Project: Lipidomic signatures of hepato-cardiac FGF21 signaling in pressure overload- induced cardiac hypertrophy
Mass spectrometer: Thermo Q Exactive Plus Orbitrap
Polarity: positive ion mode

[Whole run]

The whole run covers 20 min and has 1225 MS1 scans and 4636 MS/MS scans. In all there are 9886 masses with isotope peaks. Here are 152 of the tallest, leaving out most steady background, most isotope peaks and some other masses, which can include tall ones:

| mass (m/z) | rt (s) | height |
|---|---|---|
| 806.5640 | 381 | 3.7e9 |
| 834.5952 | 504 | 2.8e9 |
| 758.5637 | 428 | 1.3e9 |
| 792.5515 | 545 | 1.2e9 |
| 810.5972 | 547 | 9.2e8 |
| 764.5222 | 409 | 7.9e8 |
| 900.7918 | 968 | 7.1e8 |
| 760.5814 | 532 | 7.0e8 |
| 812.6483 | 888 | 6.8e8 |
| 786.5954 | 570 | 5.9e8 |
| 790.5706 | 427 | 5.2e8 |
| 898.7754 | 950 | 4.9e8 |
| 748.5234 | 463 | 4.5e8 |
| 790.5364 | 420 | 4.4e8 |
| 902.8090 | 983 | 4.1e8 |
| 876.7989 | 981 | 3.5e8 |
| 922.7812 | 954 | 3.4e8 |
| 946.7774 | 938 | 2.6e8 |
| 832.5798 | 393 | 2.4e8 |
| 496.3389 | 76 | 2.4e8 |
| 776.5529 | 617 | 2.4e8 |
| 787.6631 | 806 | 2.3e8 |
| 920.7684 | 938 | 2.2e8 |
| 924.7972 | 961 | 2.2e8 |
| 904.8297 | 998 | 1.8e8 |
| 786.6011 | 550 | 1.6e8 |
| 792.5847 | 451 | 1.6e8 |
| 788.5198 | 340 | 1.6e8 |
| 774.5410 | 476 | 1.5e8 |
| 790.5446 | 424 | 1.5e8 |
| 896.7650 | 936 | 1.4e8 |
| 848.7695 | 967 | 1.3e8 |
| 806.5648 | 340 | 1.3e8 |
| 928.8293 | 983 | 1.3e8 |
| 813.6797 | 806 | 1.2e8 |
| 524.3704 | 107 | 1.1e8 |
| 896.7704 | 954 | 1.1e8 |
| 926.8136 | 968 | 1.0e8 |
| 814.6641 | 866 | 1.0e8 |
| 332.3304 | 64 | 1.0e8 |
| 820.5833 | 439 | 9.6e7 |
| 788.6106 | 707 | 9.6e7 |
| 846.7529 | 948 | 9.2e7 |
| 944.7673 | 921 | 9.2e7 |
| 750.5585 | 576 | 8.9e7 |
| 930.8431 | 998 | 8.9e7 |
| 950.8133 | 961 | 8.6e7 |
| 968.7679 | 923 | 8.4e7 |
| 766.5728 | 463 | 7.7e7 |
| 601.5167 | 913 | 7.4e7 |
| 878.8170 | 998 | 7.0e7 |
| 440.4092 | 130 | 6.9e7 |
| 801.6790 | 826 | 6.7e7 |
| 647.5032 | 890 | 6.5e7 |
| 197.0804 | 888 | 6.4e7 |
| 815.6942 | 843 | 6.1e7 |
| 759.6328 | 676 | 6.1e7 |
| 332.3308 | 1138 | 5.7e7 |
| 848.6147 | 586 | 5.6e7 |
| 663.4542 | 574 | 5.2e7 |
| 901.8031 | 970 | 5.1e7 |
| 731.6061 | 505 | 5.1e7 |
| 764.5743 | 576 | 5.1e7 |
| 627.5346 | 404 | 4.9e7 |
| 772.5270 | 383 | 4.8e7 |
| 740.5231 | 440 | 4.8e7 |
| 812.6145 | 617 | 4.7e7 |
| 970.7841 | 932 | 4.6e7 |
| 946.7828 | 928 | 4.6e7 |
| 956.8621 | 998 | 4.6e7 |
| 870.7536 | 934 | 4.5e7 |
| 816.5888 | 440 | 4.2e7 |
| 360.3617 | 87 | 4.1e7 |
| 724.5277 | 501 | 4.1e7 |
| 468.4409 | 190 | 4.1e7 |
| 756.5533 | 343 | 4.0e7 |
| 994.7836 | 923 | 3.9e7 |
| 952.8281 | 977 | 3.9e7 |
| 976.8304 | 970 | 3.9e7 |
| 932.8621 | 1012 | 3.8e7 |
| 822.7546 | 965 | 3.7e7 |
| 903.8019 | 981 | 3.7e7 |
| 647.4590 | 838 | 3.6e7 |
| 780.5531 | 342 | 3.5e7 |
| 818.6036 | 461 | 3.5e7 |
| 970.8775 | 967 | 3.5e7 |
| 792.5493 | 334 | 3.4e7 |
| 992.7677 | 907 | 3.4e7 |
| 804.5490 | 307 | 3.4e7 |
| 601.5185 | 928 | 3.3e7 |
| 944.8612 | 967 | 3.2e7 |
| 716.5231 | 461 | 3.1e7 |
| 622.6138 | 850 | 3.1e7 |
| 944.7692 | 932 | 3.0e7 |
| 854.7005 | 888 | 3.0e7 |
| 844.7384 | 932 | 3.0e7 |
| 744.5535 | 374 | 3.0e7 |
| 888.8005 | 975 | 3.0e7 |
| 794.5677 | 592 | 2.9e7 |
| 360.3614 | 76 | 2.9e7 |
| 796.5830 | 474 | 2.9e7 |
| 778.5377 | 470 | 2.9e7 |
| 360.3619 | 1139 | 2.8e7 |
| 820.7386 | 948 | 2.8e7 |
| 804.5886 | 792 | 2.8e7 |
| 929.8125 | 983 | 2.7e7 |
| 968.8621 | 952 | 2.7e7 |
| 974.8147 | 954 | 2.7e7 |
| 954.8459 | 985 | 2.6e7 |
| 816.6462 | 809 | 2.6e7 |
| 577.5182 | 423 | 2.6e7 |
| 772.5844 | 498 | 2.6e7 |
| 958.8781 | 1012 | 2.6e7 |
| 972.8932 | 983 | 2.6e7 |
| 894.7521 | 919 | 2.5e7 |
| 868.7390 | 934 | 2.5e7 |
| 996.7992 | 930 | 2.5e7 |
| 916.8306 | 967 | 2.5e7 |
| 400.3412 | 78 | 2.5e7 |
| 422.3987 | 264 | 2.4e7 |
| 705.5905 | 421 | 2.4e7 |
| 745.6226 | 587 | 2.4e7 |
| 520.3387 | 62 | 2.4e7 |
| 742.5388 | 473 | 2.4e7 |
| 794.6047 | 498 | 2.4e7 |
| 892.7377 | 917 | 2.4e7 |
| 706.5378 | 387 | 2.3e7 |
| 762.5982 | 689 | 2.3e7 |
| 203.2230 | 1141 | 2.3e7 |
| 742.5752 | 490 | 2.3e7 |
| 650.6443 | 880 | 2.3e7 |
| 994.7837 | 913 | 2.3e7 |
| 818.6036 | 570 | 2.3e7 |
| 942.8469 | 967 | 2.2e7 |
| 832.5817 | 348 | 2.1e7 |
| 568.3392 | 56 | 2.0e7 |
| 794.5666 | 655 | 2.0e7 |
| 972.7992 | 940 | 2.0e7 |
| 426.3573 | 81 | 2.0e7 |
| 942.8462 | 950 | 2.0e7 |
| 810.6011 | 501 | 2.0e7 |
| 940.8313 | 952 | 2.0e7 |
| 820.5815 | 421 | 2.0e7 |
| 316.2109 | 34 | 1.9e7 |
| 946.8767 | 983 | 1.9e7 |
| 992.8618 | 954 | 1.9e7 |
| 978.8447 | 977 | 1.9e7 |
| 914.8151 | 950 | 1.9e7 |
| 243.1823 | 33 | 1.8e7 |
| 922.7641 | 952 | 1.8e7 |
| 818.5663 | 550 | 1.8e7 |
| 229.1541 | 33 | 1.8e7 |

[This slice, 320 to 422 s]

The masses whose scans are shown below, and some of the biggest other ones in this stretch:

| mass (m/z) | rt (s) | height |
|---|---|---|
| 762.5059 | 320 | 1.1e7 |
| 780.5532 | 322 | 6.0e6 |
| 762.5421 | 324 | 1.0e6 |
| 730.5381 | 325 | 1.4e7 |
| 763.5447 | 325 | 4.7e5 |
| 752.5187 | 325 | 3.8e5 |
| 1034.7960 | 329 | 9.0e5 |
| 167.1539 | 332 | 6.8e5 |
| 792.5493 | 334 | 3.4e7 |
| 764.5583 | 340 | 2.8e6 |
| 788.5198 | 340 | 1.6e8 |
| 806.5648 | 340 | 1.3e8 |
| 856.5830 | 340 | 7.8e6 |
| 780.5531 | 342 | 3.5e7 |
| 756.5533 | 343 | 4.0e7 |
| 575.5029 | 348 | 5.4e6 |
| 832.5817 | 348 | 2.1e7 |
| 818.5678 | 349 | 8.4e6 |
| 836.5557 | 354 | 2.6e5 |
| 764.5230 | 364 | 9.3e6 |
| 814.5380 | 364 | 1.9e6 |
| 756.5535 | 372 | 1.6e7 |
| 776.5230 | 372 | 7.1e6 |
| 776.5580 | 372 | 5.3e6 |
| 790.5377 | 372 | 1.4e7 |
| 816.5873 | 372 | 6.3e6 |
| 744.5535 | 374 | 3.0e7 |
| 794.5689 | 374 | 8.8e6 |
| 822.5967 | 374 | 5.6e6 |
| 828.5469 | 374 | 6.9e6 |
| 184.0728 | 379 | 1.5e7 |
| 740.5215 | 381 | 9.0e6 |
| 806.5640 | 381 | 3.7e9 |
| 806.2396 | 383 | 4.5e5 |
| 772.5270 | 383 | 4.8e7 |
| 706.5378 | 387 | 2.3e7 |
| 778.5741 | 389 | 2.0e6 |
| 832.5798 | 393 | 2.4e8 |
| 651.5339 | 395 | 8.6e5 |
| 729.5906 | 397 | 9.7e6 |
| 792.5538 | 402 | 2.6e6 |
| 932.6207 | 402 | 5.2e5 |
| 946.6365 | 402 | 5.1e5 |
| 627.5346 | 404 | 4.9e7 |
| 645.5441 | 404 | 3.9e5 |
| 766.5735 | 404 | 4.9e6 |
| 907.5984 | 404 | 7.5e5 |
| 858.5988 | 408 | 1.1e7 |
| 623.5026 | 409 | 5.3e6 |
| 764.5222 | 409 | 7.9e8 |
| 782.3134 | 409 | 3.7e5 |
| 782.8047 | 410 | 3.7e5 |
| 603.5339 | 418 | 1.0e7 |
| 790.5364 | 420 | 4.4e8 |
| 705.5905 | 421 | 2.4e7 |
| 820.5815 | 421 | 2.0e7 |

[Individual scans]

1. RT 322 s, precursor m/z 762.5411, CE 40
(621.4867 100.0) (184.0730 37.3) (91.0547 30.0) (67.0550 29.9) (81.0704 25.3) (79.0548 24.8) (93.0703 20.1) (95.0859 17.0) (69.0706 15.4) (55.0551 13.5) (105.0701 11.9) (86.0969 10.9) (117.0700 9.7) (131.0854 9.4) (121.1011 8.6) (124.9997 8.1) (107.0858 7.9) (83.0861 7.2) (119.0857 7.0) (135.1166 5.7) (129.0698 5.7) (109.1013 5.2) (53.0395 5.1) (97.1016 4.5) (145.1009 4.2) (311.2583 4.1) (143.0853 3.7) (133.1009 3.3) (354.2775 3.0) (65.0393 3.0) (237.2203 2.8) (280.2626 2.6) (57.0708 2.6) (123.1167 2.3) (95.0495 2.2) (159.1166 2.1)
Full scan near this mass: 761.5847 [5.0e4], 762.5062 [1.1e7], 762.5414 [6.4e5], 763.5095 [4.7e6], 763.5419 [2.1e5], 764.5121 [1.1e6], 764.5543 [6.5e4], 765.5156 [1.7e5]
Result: Tentative composition C44H77NO7P+. This ion alone may not settle the call. The spectrum may be mixed.
Peaks: m/z 311.2583 C19H35O3+ | m/z 184.0730 C5H15NO4P+ | m/z 145.1009 C11H13+ | m/z 135.1166 C10H15+ | m/z 131.0854 C10H11+ | m/z 129.0698 C10H9+ | m/z 124.9997 C2H6O4P+ | m/z 121.1011 C9H13+ | m/z 119.0857 C9H11+ | m/z 117.0700 C9H9+ | m/z 109.1013 C8H13+ | m/z 107.0858 C8H11+ | m/z 105.0701 C8H9+ | m/z 97.1016 C7H13+ | m/z 95.0859 C7H11+ | m/z 93.0703 C7H9+ | m/z 91.0547 C7H7+ | m/z 86.0969 C5H12N+ | m/z 83.0861 C6H11+ | m/z 81.0704 C6H9+ | m/z 79.0548 C6H7+ | m/z 69.0706 C5H9+ | m/z 67.0550 C5H7+ | m/z 55.0551 C4H7+ | m/z 53.0395 C4H5+

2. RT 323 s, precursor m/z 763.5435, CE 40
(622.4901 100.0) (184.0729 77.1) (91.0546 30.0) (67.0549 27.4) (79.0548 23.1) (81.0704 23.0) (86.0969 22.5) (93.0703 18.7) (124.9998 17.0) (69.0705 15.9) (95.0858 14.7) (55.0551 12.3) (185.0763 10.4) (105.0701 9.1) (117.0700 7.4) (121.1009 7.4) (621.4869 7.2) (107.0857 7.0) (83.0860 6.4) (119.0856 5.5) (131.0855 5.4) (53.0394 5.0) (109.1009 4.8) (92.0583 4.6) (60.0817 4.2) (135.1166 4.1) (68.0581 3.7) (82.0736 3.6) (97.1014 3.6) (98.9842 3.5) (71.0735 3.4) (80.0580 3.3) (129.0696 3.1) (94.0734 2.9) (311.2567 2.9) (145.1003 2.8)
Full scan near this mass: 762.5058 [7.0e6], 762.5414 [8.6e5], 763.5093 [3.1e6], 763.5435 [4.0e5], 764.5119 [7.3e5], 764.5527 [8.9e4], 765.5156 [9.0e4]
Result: Low-mass fragments fit 131.0855 C10H11+, 121.1009 C9H13+, 119.0856 C9H11+, 117.0700 C9H9+, 107.0857 C8H11+, 105.0701 C8H9+, 95.0858 C7H11+, 93.0703 C7H9+, 91.0546 C7H7+, 86.0969 C5H12N+, 83.0860 C6H11+, 81.0704 C6H9+, 79.0548 C6H7+, 69.0705 C5H9+, 67.0549 C5H7+, 55.0551 C4H7+. Often a marker: 91.0546 (benzyl or tropylium); isomers are possible. No confident formula. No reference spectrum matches. The spectrum may be mixed.

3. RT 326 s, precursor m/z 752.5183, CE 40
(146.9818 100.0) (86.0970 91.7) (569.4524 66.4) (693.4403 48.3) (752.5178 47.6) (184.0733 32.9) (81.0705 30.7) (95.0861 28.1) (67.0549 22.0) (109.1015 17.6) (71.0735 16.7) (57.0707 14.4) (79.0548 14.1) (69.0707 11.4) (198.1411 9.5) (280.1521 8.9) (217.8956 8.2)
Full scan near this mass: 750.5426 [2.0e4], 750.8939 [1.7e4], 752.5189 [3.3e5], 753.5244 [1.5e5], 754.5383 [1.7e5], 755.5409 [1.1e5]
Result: C40H76NNaO8P+; most likely C40H76NO8P as [M+Na]+. No structure assigned.
Peaks: m/z 752.5178 precursor | m/z 280.1521 C13H23NNaO4+ | m/z 146.9818 C2H5NaO4P+ | m/z 109.1015 C8H13+ | m/z 95.0861 C7H11+ | m/z 86.0970 C5H12N+ | m/z 81.0705 C6H9+ | m/z 79.0548 C6H7+ | m/z 69.0707 C5H9+ | m/z 67.0549 C5H7+ | m/z 57.0707 C4H9+

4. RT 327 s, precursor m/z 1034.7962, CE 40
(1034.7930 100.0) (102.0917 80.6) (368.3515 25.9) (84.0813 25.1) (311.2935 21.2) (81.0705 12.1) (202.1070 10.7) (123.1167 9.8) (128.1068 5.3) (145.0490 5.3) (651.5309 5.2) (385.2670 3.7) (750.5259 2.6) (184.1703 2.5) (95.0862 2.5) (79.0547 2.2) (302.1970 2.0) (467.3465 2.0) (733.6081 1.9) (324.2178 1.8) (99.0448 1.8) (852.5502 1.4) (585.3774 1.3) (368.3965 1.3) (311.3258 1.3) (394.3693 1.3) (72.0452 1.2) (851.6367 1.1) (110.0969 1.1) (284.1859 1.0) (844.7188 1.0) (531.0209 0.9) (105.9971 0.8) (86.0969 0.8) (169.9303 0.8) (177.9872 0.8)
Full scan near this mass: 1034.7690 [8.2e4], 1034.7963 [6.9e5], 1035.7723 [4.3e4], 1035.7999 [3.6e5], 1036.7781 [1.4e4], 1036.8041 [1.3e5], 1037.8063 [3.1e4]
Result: Low-mass fragments fit 123.1167 C9H15+, 84.0813 C5H10N+, 81.0705 C6H9+. Often a marker: 84.0813 (lysine or pipecolate immonium); isomers are possible. No confident formula. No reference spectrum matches.

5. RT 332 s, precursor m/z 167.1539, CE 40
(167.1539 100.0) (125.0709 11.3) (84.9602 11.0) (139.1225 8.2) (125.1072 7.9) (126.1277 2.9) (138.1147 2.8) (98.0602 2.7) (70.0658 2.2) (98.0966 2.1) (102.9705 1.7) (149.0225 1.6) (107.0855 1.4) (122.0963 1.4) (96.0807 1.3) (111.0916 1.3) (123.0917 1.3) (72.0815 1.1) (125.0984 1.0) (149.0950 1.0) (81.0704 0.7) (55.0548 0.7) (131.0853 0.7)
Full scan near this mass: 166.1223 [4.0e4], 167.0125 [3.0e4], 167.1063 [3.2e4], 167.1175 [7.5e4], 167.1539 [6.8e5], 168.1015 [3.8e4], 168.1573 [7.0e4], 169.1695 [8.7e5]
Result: Ion formula C10H19N2+; adduct and structure open.
Peaks: m/z 167.1539 precursor | m/z 139.1225 C8H15N2+ (loss of C2H4) | m/z 126.1277 C8H16N+ (loss of C2H3N) | m/z 125.1072 C7H13N2+ (loss of C3H6) | m/z 123.0917 C7H11N2+ (loss of C3H8) | m/z 122.0963 C8H12N+ (loss of C2H7N) | m/z 111.0916 C6H11N2+ (loss of C4H8) | m/z 107.0855 C8H11+ (loss of C2H8N2) | m/z 98.0966 C6H12N+ (loss of C4H7N) | m/z 96.0807 C6H10N+ (loss of C4H9N) | m/z 81.0704 C6H9+ (loss of C4H10N2) | m/z 72.0815 C4H10N+ (loss of C6H9N) | m/z 70.0658 C4H8N+ (loss of C6H11N) | m/z 55.0548 C4H7+

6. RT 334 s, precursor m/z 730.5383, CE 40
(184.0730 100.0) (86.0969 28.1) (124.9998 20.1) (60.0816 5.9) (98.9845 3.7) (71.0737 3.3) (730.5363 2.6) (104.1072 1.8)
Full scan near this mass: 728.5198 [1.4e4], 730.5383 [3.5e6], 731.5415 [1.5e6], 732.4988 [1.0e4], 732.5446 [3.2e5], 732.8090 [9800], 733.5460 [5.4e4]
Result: Comes out with scan 3, and the two masses fit one molecule, C40H76NO8P, as [M+Na]+ there and [M+H]+ here. Fragments are those of a phosphatidylcholine. Mass fits PC 32:2, C40H76NO8P, as [M+H]+. Sum composition; the individual chains are not resolved.
Peaks: m/z 730.5363 precursor | m/z 184.0730 C5H15NO4P+ | m/z 124.9998 C2H6O4P+ | m/z 86.0969 C5H12N+ | m/z 60.0816 C3H10N+

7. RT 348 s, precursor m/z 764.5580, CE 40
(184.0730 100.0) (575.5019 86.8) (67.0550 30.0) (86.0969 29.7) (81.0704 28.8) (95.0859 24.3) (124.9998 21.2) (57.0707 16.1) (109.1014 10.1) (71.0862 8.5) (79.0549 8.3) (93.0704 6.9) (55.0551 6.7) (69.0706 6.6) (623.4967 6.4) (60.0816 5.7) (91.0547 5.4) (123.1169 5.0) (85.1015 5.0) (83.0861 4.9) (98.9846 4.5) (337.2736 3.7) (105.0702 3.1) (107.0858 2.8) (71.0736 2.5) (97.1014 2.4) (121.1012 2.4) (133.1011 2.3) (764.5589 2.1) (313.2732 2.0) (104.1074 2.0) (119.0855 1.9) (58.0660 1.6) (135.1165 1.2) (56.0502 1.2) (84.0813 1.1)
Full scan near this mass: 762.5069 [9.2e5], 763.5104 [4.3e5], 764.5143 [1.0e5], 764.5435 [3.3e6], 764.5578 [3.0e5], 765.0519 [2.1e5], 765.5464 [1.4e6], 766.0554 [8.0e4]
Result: C44H79NO7P+; most likely C44H78NO7P as [M+H]+. No structure assigned. The spectrum may be mixed.
Peaks: m/z 764.5589 precursor | m/z 575.5019 C37H67O4+ | m/z 184.0730 C5H15NO4P+ | m/z 124.9998 C2H6O4P+ | m/z 123.1169 C9H15+ | m/z 109.1014 C8H13+ | m/z 98.9846 H4O4P+ | m/z 95.0859 C7H11+ | m/z 93.0704 C7H9+ | m/z 91.0547 C7H7+ | m/z 86.0969 C5H12N+ | m/z 85.1015 C6H13+ | m/z 83.0861 C6H11+ | m/z 81.0704 C6H9+ | m/z 79.0549 C6H7+ | m/z 71.0862 C5H11+ | m/z 69.0706 C5H9+ | m/z 67.0550 C5H7+ | m/z 60.0816 C3H10N+ | m/z 57.0707 C4H9+ | m/z 55.0551 C4H7+

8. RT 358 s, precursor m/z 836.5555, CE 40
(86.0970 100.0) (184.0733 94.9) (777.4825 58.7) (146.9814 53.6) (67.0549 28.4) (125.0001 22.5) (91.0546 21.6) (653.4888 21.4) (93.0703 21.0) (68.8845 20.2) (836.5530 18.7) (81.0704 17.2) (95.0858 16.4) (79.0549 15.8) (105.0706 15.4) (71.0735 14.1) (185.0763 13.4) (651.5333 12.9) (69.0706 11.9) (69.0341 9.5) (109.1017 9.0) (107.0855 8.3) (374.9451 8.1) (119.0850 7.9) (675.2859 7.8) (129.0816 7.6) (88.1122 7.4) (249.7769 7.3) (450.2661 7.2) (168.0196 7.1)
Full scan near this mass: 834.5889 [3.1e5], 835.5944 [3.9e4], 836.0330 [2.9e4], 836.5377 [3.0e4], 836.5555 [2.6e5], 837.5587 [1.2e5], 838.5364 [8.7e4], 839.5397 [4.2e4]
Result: Tentative composition C48H80NNaO7P+.
Peaks: m/z 836.5530 precursor | m/z 777.4825 C45H71NaO7P+ (loss of C3H9N) | m/z 450.2661 C28H36NO4+ | m/z 146.9814 C2H5NaO4P+ | m/z 119.0850 C9H11+ | m/z 109.1017 C8H13+ | m/z 107.0855 C8H11+ | m/z 105.0706 C8H9+ | m/z 95.0858 C7H11+ | m/z 93.0703 C7H9+ | m/z 91.0546 C7H7+ | m/z 88.1122 C5H14N+ | m/z 86.0970 C5H12N+ | m/z 81.0704 C6H9+ | m/z 79.0549 C6H7+ | m/z 69.0706 C5H9+ | m/z 69.0341 C4H5O+ | m/z 67.0549 C5H7+

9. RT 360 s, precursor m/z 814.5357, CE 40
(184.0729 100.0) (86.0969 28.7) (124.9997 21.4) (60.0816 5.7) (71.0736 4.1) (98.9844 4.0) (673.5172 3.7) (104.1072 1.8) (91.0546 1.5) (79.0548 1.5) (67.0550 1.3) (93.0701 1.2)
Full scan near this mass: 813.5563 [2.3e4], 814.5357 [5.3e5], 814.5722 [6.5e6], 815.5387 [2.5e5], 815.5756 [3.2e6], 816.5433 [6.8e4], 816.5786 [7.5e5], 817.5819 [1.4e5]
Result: Tentative composition C45H78NNaO8P+. The spectrum may be mixed.
Peaks: m/z 86.0969 C5H12N+ | m/z 60.0816 C3H10N+

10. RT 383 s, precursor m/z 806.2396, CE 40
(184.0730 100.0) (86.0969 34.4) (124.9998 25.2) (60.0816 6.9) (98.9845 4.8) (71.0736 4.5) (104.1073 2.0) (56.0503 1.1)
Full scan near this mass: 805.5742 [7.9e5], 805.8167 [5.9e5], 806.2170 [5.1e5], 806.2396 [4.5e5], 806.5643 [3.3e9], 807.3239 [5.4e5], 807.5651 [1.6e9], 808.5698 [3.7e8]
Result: Low-mass fragments fit 86.0969 C5H12N+, 60.0816 C3H10N+. No confident formula. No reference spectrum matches. The spectrum may be mixed.

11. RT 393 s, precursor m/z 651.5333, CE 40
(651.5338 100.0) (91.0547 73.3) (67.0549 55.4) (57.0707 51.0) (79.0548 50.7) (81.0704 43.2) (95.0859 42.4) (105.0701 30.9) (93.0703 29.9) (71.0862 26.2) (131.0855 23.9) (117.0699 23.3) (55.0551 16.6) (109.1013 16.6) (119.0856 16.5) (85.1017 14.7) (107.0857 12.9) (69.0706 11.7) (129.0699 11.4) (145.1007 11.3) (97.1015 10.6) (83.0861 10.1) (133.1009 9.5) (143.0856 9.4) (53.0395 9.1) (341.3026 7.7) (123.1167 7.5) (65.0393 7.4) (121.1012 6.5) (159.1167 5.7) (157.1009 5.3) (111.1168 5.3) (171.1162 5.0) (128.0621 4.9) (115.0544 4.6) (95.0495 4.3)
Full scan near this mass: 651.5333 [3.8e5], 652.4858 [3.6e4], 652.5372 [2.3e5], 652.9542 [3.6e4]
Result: Tentative composition C43H71O4+.
Peaks: m/z 651.5338 precursor | m/z 159.1167 C12H15+ | m/z 157.1009 C12H13+ | m/z 145.1007 C11H13+ | m/z 143.0856 C11H11+ | m/z 133.1009 C10H13+ | m/z 131.0855 C10H11+ | m/z 129.0699 C10H9+ | m/z 123.1167 C9H15+ | m/z 121.1012 C9H13+ | m/z 119.0856 C9H11+ | m/z 117.0699 C9H9+ | m/z 115.0544 C9H7+ | m/z 111.1168 C8H15+ | m/z 109.1013 C8H13+ | m/z 107.0857 C8H11+ | m/z 105.0701 C8H9+ | m/z 97.1015 C7H13+ | m/z 95.0859 C7H11+ | m/z 95.0495 C6H7O+ | m/z 93.0703 C7H9+ | m/z 91.0547 C7H7+ | m/z 85.1017 C6H13+ | m/z 83.0861 C6H11+ | m/z 81.0704 C6H9+ | m/z 79.0548 C6H7+ | m/z 71.0862 C5H11+ | m/z 69.0706 C5H9+ | m/z 67.0549 C5H7+ | m/z 65.0393 C5H5+ | m/z 57.0707 C4H9+ | m/z 55.0551 C4H7+ | m/z 53.0395 C4H5+

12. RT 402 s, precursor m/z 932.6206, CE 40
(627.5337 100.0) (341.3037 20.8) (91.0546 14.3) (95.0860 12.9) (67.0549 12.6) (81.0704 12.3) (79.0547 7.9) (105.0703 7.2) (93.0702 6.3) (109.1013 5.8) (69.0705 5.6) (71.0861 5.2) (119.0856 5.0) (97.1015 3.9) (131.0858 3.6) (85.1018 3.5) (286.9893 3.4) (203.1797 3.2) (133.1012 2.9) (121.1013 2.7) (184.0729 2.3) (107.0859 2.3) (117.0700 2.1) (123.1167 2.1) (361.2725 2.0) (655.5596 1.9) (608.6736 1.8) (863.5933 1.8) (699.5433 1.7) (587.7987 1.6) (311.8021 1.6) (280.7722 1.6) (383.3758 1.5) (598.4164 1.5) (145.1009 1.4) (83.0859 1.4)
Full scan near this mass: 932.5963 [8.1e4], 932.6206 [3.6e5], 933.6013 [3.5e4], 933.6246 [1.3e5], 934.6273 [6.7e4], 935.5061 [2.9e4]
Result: Low-mass fragments fit 119.0856 C9H11+, 109.1013 C8H13+, 105.0703 C8H9+, 95.0860 C7H11+, 93.0702 C7H9+, 91.0546 C7H7+, 81.0704 C6H9+, 79.0547 C6H7+, 71.0861 C5H11+, 69.0705 C5H9+, 67.0549 C5H7+. No confident formula. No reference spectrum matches.

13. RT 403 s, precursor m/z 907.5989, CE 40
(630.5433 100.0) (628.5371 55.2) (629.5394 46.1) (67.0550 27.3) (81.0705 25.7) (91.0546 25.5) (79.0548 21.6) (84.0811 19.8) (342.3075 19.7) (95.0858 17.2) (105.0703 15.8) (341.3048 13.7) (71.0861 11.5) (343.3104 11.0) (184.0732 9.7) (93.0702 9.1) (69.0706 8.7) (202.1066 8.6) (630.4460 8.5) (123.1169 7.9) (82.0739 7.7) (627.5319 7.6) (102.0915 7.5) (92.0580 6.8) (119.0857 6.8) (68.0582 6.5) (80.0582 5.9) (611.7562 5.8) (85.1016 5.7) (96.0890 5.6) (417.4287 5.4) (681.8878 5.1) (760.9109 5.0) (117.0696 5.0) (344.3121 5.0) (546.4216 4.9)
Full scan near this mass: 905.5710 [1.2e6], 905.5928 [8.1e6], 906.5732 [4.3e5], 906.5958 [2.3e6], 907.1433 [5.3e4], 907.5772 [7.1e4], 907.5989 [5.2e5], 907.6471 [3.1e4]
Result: Low-mass fragments fit 123.1169 C9H15+, 119.0857 C9H11+, 117.0696 C9H9+, 105.0703 C8H9+, 95.0858 C7H11+, 93.0702 C7H9+, 91.0546 C7H7+, 85.1016 C6H13+, 84.0811 C5H10N+, 81.0705 C6H9+, 79.0548 C6H7+, 71.0861 C5H11+, 69.0706 C5H9+, 67.0550 C5H7+. Often a marker: 91.0546 (benzyl or tropylium), 84.0811 (lysine or pipecolate immonium); isomers are possible. No confident formula. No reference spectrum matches.

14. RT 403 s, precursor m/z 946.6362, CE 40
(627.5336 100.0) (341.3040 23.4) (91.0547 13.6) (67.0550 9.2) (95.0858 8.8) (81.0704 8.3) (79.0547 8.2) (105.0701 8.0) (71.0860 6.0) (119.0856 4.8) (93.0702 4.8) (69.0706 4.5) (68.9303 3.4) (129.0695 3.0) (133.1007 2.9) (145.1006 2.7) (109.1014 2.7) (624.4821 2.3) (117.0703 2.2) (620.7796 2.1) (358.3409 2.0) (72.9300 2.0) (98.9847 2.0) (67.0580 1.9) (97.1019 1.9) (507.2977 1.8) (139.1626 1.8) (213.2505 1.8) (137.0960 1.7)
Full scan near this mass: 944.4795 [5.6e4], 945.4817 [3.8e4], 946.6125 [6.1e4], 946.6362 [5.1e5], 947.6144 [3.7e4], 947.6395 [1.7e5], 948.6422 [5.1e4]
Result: Low-mass fragments fit 105.0701 C8H9+, 95.0858 C7H11+, 91.0547 C7H7+, 81.0704 C6H9+, 79.0547 C6H7+, 71.0860 C5H11+, 67.0550 C5H7+. No confident formula. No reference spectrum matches.

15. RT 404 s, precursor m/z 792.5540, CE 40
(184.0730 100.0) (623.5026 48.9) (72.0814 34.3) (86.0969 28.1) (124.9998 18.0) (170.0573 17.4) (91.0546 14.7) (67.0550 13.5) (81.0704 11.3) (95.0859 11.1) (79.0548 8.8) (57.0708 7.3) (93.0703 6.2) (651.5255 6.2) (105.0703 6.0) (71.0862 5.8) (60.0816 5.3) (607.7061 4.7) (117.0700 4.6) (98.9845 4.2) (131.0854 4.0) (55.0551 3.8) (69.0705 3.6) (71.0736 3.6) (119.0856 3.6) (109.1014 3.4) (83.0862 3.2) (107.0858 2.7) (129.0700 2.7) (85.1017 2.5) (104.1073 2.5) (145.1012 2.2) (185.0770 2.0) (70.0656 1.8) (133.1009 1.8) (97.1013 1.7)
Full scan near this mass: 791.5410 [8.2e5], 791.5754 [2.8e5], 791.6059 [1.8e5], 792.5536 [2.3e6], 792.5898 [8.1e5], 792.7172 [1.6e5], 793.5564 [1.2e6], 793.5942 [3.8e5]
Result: Ion formula C45H79NO8P+; adduct and structure open. This scan alone may not settle the call.
Peaks: m/z 184.0730 C5H15NO4P+ | m/z 170.0573 C4H13NO4P+ | m/z 124.9998 C2H6O4P+ | m/z 117.0700 C9H9+ | m/z 105.0703 C8H9+ | m/z 98.9845 H4O4P+ | m/z 95.0859 C7H11+ | m/z 93.0703 C7H9+ | m/z 91.0546 C7H7+ | m/z 86.0969 C5H12N+ | m/z 81.0704 C6H9+ | m/z 79.0548 C6H7+ | m/z 72.0814 C4H10N+ | m/z 71.0862 C5H11+ | m/z 67.0550 C5H7+ | m/z 60.0816 C3H10N+ | m/z 57.0708 C4H9+

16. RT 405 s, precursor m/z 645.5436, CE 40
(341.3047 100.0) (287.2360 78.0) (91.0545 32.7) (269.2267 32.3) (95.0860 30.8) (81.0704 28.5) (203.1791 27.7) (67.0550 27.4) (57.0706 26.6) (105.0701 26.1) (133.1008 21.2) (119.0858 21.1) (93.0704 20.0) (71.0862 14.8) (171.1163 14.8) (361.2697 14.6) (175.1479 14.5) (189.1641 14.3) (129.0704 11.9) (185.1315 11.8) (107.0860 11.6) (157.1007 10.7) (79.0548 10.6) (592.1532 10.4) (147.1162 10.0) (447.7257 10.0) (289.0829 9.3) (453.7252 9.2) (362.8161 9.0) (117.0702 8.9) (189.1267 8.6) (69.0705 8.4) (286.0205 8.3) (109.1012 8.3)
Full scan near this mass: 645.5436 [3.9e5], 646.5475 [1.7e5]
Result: C41H73O5+; most likely C41H72O5 as [M+H]+. No structure assigned. Class: Glycerolipids.
Peaks: m/z 341.3047 C21H41O3+ | m/z 287.2360 C20H31O+ | m/z 269.2267 C20H29+ | m/z 203.1791 C15H23+ | m/z 189.1641 C14H21+ | m/z 189.1267 C13H17O+ | m/z 175.1479 C13H19+ | m/z 171.1163 C13H15+ | m/z 157.1007 C12H13+ | m/z 133.1008 C10H13+ | m/z 129.0704 C10H9+ | m/z 119.0858 C9H11+ | m/z 117.0702 C9H9+ | m/z 109.1012 C8H13+ | m/z 107.0860 C8H11+ | m/z 105.0701 C8H9+ | m/z 95.0860 C7H11+ | m/z 93.0704 C7H9+ | m/z 91.0545 C7H7+ | m/z 81.0704 C6H9+ | m/z 79.0548 C6H7+ | m/z 71.0862 C5H11+ | m/z 69.0705 C5H9+ | m/z 67.0550 C5H7+ | m/z 57.0706 C4H9+

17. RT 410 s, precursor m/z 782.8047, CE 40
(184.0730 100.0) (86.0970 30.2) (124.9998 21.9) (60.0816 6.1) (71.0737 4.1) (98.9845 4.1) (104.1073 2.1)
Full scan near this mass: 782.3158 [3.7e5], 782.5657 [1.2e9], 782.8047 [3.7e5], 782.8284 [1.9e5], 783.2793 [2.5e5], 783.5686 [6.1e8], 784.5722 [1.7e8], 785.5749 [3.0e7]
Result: Low-mass fragments fit 86.0970 C5H12N+, 60.0816 C3H10N+. No confident formula. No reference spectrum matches. The spectrum may be mixed.

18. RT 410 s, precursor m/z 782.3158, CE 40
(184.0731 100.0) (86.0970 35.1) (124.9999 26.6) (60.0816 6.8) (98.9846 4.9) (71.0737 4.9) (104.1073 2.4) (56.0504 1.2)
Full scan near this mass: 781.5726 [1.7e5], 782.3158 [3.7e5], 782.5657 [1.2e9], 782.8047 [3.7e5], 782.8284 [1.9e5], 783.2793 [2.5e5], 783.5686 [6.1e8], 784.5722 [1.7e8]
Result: Low-mass fragments fit 86.0970 C5H12N+, 60.0816 C3H10N+. No confident formula. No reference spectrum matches. The spectrum may be mixed.

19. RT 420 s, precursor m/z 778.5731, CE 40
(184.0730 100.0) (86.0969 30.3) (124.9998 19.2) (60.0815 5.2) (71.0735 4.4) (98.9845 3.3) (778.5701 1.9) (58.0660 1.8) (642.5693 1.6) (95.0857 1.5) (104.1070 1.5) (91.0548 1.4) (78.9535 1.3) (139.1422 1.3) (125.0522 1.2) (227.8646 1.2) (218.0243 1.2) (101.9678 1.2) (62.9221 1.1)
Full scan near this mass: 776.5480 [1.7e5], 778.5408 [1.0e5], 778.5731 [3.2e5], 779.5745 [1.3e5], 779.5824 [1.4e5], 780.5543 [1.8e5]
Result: Tentative composition C45H81NO7P+.
Peaks: m/z 778.5701 precursor | m/z 184.0730 C5H15NO4P+ | m/z 124.9998 C2H6O4P+ | m/z 86.0969 C5H12N+ | m/z 60.0815 C3H10N+

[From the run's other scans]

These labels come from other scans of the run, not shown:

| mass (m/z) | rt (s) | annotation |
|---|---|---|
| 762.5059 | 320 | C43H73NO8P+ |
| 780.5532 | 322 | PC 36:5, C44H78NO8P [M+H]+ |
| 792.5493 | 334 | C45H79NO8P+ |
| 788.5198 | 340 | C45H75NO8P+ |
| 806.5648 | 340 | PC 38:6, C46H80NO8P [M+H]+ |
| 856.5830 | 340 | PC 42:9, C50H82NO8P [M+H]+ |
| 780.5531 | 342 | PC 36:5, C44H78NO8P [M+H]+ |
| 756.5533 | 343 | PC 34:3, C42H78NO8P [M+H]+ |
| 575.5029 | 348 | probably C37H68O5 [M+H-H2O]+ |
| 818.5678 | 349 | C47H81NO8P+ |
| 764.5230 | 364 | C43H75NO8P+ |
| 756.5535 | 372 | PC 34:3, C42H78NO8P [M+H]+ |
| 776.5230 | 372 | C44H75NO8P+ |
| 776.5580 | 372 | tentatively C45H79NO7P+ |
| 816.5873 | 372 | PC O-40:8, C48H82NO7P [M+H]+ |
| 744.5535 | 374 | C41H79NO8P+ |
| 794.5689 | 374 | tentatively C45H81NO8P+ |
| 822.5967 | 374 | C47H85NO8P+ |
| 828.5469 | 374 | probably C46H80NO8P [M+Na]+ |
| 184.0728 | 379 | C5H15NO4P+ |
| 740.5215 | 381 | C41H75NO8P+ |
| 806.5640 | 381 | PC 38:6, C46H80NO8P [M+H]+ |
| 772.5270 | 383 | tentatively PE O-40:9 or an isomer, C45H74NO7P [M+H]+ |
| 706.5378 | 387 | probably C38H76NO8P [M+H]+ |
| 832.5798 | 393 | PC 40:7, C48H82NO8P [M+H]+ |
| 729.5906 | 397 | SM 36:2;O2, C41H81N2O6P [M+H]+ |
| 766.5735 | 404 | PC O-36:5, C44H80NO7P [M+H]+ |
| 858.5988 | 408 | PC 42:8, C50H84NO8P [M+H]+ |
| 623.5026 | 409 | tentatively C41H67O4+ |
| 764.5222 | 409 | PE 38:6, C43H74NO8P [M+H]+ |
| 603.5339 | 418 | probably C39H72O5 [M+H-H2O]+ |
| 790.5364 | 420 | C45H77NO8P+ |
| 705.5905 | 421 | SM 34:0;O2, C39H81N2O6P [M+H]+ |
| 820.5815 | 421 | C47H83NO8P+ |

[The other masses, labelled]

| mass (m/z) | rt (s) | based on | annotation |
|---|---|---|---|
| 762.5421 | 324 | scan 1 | tentatively C44H77NO7P+ (the spectrum may be mixed) |
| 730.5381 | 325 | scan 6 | PC 32:2, C40H76NO8P [M+H]+ |
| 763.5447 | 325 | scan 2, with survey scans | probably an isotope peak of 762.5421 |
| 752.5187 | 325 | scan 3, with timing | probably [M+Na]+ of the molecule that gives 730.5381 (PC 32:2) |
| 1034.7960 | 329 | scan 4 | no label |
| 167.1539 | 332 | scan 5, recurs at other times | C10H19N2+ (perhaps background, or a peak's tail) |
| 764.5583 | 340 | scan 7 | probably C44H78NO7P [M+H]+ (the spectrum may be mixed) |
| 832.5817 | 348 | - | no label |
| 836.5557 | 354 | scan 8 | tentatively C48H80NNaO7P+ |
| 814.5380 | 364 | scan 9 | tentatively C45H78NNaO8P+ (the spectrum may be mixed) |
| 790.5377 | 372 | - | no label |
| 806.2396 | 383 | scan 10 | no label |
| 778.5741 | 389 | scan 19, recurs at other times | tentatively C45H81NO7P+ (perhaps background, or a peak's tail) |
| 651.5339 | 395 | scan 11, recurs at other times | tentatively C43H71O4+ (perhaps background, or a peak's tail) |
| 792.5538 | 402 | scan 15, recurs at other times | probably C45H79NO8P+ (perhaps background, or a peak's tail) |
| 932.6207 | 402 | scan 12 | no label |
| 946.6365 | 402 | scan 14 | no label |
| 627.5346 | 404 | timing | probably [M+H-H2O]+ of the molecule that gives 645.5441 (C41H72O5) |
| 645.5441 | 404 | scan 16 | probably C41H72O5 [M+H]+ |
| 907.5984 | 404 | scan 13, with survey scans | probably an isotope peak of 904.5891 |
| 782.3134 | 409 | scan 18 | no label |
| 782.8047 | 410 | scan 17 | no label |

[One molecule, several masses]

- At 325 s, 2 masses probably come from one molecule, PC 32:2 (C40H76NO8P): 730.5381 [M+H]+ and 752.5187 [M+Na]+.
- At 404 s, 2 masses probably come from one molecule, C41H72O5: 645.5441 [M+H]+ and 627.5346 [M+H-H2O]+.